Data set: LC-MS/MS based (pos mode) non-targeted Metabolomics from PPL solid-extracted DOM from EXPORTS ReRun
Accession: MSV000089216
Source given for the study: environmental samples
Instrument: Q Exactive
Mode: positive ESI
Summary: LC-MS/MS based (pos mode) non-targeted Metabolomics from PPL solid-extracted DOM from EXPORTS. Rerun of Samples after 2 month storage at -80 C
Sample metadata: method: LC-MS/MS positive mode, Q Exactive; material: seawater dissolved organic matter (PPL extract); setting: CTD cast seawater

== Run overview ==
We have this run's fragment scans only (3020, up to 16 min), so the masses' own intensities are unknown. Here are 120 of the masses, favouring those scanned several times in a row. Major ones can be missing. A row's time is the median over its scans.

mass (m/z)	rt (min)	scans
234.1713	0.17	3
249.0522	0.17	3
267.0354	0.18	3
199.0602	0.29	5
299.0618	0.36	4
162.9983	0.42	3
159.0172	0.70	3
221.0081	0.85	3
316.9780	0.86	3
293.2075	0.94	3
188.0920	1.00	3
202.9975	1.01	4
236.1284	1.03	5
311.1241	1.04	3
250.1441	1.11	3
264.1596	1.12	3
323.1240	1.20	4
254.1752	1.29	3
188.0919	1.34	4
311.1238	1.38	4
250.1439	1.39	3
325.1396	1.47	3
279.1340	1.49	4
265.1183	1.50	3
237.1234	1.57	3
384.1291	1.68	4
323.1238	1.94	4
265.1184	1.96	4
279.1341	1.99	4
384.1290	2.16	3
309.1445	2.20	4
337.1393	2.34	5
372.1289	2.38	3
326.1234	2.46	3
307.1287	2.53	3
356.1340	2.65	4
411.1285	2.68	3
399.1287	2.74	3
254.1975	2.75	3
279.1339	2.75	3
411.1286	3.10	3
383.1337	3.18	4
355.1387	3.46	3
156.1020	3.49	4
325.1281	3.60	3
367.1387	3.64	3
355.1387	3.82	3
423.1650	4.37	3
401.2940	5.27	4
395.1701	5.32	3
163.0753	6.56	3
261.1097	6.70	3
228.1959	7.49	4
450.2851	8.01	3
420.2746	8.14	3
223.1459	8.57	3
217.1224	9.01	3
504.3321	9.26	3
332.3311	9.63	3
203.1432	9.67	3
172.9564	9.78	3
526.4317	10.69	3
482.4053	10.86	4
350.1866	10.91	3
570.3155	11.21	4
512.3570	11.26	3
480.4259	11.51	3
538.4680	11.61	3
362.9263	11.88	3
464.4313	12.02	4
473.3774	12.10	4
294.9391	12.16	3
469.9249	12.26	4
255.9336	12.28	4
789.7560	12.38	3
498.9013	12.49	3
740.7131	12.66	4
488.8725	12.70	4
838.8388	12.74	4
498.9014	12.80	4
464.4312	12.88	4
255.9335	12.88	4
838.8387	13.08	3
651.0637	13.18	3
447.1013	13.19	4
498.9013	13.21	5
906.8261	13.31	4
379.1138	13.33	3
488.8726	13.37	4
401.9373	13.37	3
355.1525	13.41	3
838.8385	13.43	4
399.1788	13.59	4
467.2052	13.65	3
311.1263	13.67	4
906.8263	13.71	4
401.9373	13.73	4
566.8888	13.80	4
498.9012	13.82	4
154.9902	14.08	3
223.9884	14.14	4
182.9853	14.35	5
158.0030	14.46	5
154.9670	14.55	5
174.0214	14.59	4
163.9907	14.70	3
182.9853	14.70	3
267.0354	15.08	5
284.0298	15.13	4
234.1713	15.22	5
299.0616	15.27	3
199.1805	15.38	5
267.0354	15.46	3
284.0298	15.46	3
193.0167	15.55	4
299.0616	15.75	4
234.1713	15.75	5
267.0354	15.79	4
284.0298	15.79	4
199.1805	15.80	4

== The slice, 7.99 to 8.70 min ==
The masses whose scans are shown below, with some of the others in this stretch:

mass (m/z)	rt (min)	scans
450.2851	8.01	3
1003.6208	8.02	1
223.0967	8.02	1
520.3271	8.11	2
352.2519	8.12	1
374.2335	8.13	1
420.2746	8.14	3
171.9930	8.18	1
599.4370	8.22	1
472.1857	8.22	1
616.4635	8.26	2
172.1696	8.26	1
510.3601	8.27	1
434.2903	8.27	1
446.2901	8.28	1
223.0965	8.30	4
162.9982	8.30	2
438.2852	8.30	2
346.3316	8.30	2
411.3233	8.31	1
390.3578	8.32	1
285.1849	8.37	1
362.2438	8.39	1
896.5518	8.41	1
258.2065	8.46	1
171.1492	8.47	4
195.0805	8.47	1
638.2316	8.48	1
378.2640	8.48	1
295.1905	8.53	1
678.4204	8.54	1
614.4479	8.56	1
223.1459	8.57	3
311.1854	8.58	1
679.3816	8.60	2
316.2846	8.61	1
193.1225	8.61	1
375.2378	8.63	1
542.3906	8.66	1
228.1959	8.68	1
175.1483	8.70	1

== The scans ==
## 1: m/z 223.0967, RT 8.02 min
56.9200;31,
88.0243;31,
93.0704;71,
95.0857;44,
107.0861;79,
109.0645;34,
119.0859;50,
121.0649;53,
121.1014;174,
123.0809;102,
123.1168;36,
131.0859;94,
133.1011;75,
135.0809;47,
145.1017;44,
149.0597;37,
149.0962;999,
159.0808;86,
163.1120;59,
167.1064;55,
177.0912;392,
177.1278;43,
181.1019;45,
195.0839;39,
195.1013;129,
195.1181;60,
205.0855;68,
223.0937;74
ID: C12H15O4+; most likely C12H14O4 as [M+H]+. No structure assigned. Estimated probability 0.84.
Fragment ions:
- m/z 93.0704 C7H9+ (loss of C5H6O4)
- m/z 95.0857 C7H11+ (loss of C5H4O4)
- m/z 107.0861 C8H11+ (loss of C4H4O4)
- m/z 119.0859 C9H11+ (loss of C3H4O4)
- m/z 121.0649 C8H9O+ (loss of C4H6O3)
- m/z 121.1014 C9H13+ (loss of C3H2O4)
- m/z 123.0809 C8H11O+ (loss of C4H4O3)
- m/z 131.0859 C10H11+ (loss of C2H4O4)
- m/z 133.1011 C10H13+ (loss of C2H2O4)
- m/z 135.0809 C9H11O+ (loss of C3H4O3)
- m/z 145.1017 C11H13+ (loss of CH2O4)
- m/z 149.0962 C10H13O+ (loss of C2H2O3)
- m/z 159.0808 C11H11O+ (loss of CH2O2 + H2O)
- m/z 167.1064 C10H15O2+ (loss of C2O2)
- m/z 177.0912 C11H13O2+ (loss of CH2O2)
- m/z 195.1013 C11H15O3+ (loss of CO)

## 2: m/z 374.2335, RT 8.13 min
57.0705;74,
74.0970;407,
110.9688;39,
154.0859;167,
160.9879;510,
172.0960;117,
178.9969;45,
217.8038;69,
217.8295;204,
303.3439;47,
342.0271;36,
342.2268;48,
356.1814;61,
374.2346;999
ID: Ion formula C17H37NNaO4S+; adduct and structure open. Another ion of the same compound would help confirm this. Estimated probability 0.97.
Fragment ions:
- m/z 57.0705 C4H9+
- m/z 74.0970 C4H12N+
- m/z 154.0859 C8H12NO2+
- m/z 160.9879 C3H6NaO4S+
- m/z 172.0960 C6H15NNaO3+
- m/z 374.2346 C17H37NNaO4S+ precursor

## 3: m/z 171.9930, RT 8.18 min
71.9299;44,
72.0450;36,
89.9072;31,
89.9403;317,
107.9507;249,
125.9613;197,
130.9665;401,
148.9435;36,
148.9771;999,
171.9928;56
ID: Reads as inorganic or metal-containing ion. Estimated probability 0.80.

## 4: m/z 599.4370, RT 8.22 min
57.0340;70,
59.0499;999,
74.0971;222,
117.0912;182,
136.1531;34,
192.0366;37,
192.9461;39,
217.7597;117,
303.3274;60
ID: Likely PPG (10), CC(O)COC(C)COC(C)COC(C)COC(C)COC(C)COC(C)COC(C)COC(C)COC(C)CO or a close isomer (C30H62O11, [M+H]+). Estimated probability 0.84.
Fragment ions:
- m/z 57.0340 C3H5O+
- m/z 59.0499 C3H7O+
- m/z 117.0912 C6H13O2+
Candidates for C30H62O11 [M+H]+, with the chance of each:
- PPG (10), CC(O)COC(C)COC(C)COC(C)COC(C)COC(C)COC(C)COC(C)COC(C)COC(C)CO, p=0.45
- CC(O)COC(C)COC(C)COC(C)COC(C)COCC(C)OCC(C)OCC(C)OCC(C)OCC(C)O, p=0.11
- something else, p=0.44

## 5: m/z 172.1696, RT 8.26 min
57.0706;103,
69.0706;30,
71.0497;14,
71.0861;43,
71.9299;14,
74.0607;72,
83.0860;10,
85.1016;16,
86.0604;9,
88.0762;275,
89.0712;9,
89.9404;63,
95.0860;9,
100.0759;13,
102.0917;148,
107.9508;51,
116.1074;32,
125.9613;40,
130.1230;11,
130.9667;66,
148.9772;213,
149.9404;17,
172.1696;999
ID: C10H22NO+; most likely C10H21NO as [M+H]+. No structure assigned. Estimated probability 0.99.
Fragment ions:
- m/z 57.0706 C4H9+ (loss of C6H13NO)
- m/z 69.0706 C5H9+ (loss of C5H13NO)
- m/z 71.0497 C4H7O+ (loss of C6H15N)
- m/z 71.0861 C5H11+ (loss of C5H11NO)
- m/z 74.0607 C3H8NO+ (loss of C7H14)
- m/z 85.1016 C6H13+ (loss of C4H9NO)
- m/z 88.0762 C4H10NO+ (loss of C6H12)
- m/z 100.0759 C5H10NO+ (loss of C5H12)
- m/z 102.0917 C5H12NO+ (loss of C5H10)
- m/z 116.1074 C6H14NO+ (loss of C4H8)
- m/z 172.1696 C10H22NO+ precursor
Candidates for C10H21NO [M+H]+, with the chance of each:
- Decanamide, CCCCCCCCCC(N)=O, p=0.42
- something else, p=0.58

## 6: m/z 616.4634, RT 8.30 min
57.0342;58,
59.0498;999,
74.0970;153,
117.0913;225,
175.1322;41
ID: Elutes with scan 4, and together they fit one molecule, C30H62O11, as [M+H]+ there and [M+NH4]+ here. [M+NH4]+ of C30H62O11, probably PPG (10), CC(O)COC(C)COC(C)COC(C)COC(C)COC(C)COC(C)COC(C)COC(C)COC(C)CO. Estimated probability 0.80. Class: Organooxygen compounds.
Fragment ions:
- m/z 57.0342 C3H5O+
- m/z 59.0498 C3H7O+
- m/z 117.0913 C6H13O2+
Candidates for C30H62O11 [M+NH4]+, with the chance of each:
- PPG (10), CC(O)COC(C)COC(C)COC(C)COC(C)COC(C)COC(C)COC(C)COC(C)COC(C)CO, p=0.80
- CC(O)COC(C)COC(C)COC(C)COC(C)COCC(C)OCC(C)OCC(C)OCC(C)OCC(C)O, p=0.06
- something else, p=0.14

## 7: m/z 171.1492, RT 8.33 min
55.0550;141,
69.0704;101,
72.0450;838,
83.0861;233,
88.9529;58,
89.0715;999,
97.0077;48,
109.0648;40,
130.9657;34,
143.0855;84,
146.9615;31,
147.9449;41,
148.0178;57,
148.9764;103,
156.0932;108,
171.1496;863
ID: C9H19N2O+; most likely C9H18N2O as [M+H]+. No structure assigned. Estimated probability 0.92.
Fragment ions:
- m/z 55.0550 C4H7+ (loss of C5H12N2O)
- m/z 69.0704 C5H9+ (loss of C4H10N2O)
- m/z 72.0450 C3H6NO+ (loss of C6H13N)
- m/z 83.0861 C6H11+ (loss of C3H8N2O)
- m/z 89.0715 C3H9N2O+ (loss of C6H10)
- m/z 171.1496 C9H19N2O+ precursor
Candidates for C9H18N2O [M+H]+, with the chance of each:
- 3-Cyclohexyl-1,1-dimethylurea, CN(C)C(=O)NC1CCCCC1, p=0.50
- something else, p=0.50

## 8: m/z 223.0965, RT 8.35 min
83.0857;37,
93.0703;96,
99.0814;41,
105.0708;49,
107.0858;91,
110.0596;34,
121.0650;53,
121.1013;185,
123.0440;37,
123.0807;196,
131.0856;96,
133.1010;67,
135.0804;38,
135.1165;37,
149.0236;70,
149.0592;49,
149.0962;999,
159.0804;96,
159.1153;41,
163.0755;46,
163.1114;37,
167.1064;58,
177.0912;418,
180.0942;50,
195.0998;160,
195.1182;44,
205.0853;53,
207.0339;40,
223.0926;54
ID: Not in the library, but it fragments like Cantharidin (CC12C(=O)OC(=O)C1(C)C1CCC2O1) offset by +26.0157 = +C2H2. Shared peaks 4, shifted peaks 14. Ion C12H15O4+, neutral C12H14O4. The formula is firmer than the structure.
Fragment ions:
- m/z 93.0703 C7H9+ (loss of C5H6O4)
- m/z 99.0814 C6H11O+ (loss of C6H4O3)
- m/z 105.0708 C8H9+ (loss of C4H6O4)
- m/z 107.0858 C8H11+ (loss of C4H4O4)
- m/z 121.0650 C8H9O+ (loss of C4H6O3)
- m/z 121.1013 C9H13+ (loss of C3H2O4)
- m/z 123.0440 C7H7O2+ (loss of C5H8O2)
- m/z 123.0807 C8H11O+ (loss of C4H4O3)
- m/z 131.0856 C10H11+ (loss of C2H4O4)
- m/z 133.1010 C10H13+ (loss of C2H2O4)
- m/z 135.0804 C9H11O+ (loss of C3H4O3)
- m/z 149.0962 C10H13O+ (loss of C2H2O3)
- m/z 159.0804 C11H11O+ (loss of CH2O2 + H2O)
- m/z 163.0755 C10H11O2+ (loss of C2H4O2)
- m/z 167.1064 C10H15O2+ (loss of C2O2)
- m/z 177.0912 C11H13O2+ (loss of CH2O2)

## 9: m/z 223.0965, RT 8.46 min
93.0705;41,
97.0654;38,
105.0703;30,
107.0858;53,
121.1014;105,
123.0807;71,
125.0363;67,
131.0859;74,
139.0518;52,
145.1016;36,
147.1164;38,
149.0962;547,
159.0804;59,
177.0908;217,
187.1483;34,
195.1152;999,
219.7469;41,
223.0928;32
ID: C12H15O4+; most likely C12H14O4 as [M+H]+. No structure assigned. Much of the strong signal is not assigned to this ion.

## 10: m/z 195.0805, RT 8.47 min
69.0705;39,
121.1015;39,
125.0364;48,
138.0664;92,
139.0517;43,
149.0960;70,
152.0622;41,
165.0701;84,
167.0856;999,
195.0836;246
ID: Ion formula C14H11O+; adduct and structure open. Estimated probability 1.00.
Fragment ions:
- m/z 165.0701 C13H9+ (loss of CH2O)
- m/z 167.0856 C13H11+ (loss of CO)

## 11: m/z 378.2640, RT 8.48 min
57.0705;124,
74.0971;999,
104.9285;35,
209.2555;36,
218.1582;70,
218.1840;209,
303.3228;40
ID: Ion formula C22H36NO4+; adduct and structure open. Estimated probability 0.99.
Fragment ions:
- m/z 57.0705 C4H9+
- m/z 74.0971 C4H12N+

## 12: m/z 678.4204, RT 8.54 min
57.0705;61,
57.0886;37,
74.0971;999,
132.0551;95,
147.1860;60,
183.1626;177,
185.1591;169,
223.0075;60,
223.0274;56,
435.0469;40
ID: Fragments with one fitting formula: 74.0971 C4H12N+, 57.0705 C4H9+.

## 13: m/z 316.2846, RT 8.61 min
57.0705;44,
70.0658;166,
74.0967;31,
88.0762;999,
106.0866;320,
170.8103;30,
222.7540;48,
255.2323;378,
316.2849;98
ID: C18H38NO3+; most likely C18H37NO3 as [M+H]+. No structure assigned. Estimated probability 0.97.
Fragment ions:
- m/z 57.0705 C4H9+
- m/z 70.0658 C4H8N+
- m/z 88.0762 C4H10NO+
- m/z 106.0866 C4H12NO2+
- m/z 255.2323 C16H31O2+ (loss of C2H7NO)
- m/z 316.2849 C18H38NO3+ precursor
Candidates for C18H37NO3 [M+H]+, with the chance of each:
- N,N-bis(2-hydroxyethyl)tetradecanamide, CCCCCCCCCCCCCC(=O)N(CCO)CCO, p=0.58
- something else, p=0.42

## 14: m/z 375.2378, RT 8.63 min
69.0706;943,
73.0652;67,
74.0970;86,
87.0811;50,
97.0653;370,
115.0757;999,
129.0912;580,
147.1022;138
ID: Tentative composition C19H35O7+. Estimated probability 0.59.
Fragment ions:
- m/z 69.0706 C5H9+
- m/z 73.0652 C4H9O+
- m/z 87.0811 C5H11O+
- m/z 97.0653 C6H9O+
- m/z 115.0757 C6H11O2+
- m/z 129.0912 C7H13O2+
- m/z 147.1022 C7H15O3+

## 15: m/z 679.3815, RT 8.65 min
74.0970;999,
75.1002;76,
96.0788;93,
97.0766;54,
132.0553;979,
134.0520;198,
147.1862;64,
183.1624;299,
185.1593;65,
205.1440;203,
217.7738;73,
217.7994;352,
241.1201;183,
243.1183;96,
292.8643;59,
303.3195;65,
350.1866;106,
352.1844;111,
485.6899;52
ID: Fragments with one fitting formula: 97.0766 C5H9N2+, 74.0970 C4H12N+.

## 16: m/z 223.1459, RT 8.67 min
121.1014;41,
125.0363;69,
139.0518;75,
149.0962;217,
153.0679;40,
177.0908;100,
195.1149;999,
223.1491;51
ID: C10H24O3P+; most likely C10H23O3P as [M+H]+. No structure assigned. Estimated probability 0.98. Class: Organic phosphonic acids and derivatives.
Fragment ions:
- m/z 121.1014 C9H13+
- m/z 125.0363 C3H10O3P+ (loss of C7H14)
- m/z 139.0518 C4H12O3P+ (loss of C6H12)
- m/z 195.1149 C8H20O3P+ (loss of C2H4)
- m/z 223.1491 C10H24O3P+ precursor
Candidates for C10H23O3P [M+H]+, with the chance of each:
- ethoxy(octyl)phosphinic acid, CCCCCCCCP(=O)(O)OCC, p=0.34
- something else, p=0.66

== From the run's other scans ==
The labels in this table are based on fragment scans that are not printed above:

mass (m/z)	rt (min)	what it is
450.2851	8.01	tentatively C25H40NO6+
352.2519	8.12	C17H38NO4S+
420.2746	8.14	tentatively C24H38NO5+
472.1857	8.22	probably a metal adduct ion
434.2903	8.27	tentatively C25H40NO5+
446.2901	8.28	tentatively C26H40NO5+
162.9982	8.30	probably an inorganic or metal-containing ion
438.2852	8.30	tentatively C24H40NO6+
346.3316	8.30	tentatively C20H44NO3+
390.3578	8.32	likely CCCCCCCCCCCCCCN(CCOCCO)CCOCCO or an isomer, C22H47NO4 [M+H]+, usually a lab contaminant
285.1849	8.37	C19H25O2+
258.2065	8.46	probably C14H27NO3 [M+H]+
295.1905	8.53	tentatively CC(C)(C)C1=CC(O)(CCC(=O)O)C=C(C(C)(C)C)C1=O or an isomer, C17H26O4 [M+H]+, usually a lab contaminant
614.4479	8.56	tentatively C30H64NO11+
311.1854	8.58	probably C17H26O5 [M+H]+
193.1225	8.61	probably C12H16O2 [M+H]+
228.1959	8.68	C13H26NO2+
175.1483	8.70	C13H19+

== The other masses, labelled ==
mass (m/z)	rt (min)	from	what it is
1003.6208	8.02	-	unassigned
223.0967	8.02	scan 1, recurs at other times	probably C12H14O4 [M+H]+ (perhaps background, or a peak's tail)
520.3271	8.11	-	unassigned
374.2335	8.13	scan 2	probably C17H37NNaO4S+
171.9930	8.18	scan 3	probably an inorganic or metal-containing ion
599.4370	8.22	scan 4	likely PPG (10) or an isomer, C30H62O11 [M+H]+, usually a lab contaminant
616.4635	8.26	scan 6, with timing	probably [M+NH4]+ of the molecule that gives 599.4370 (likely PPG (10) or an isomer), usually a lab contaminant
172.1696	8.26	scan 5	probably C10H21NO [M+H]+
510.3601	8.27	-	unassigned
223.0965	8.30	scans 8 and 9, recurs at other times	probably C12H14O4 [M+H]+ (the spectrum may be mixed) (perhaps background, or a peak's tail)
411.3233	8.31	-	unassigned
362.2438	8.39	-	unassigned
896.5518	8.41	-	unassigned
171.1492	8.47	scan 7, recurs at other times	probably C9H18N2O [M+H]+ (perhaps background, or a peak's tail)
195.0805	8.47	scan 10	C14H11O+
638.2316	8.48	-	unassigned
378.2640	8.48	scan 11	C22H36NO4+
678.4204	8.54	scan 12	unassigned
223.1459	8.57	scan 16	probably C10H23O3P [M+H]+
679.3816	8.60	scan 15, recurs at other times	unassigned (perhaps background, or a peak's tail)
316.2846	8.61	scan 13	probably C18H37NO3 [M+H]+
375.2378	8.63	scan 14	tentatively C19H35O7+
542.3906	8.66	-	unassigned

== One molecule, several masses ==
- At 8.22 min, 2 masses probably come from one molecule, likely PPG (10) or an isomer (C30H62O11), usually a lab contaminant: 599.4370 [M+H]+ and 616.4635 [M+NH4]+.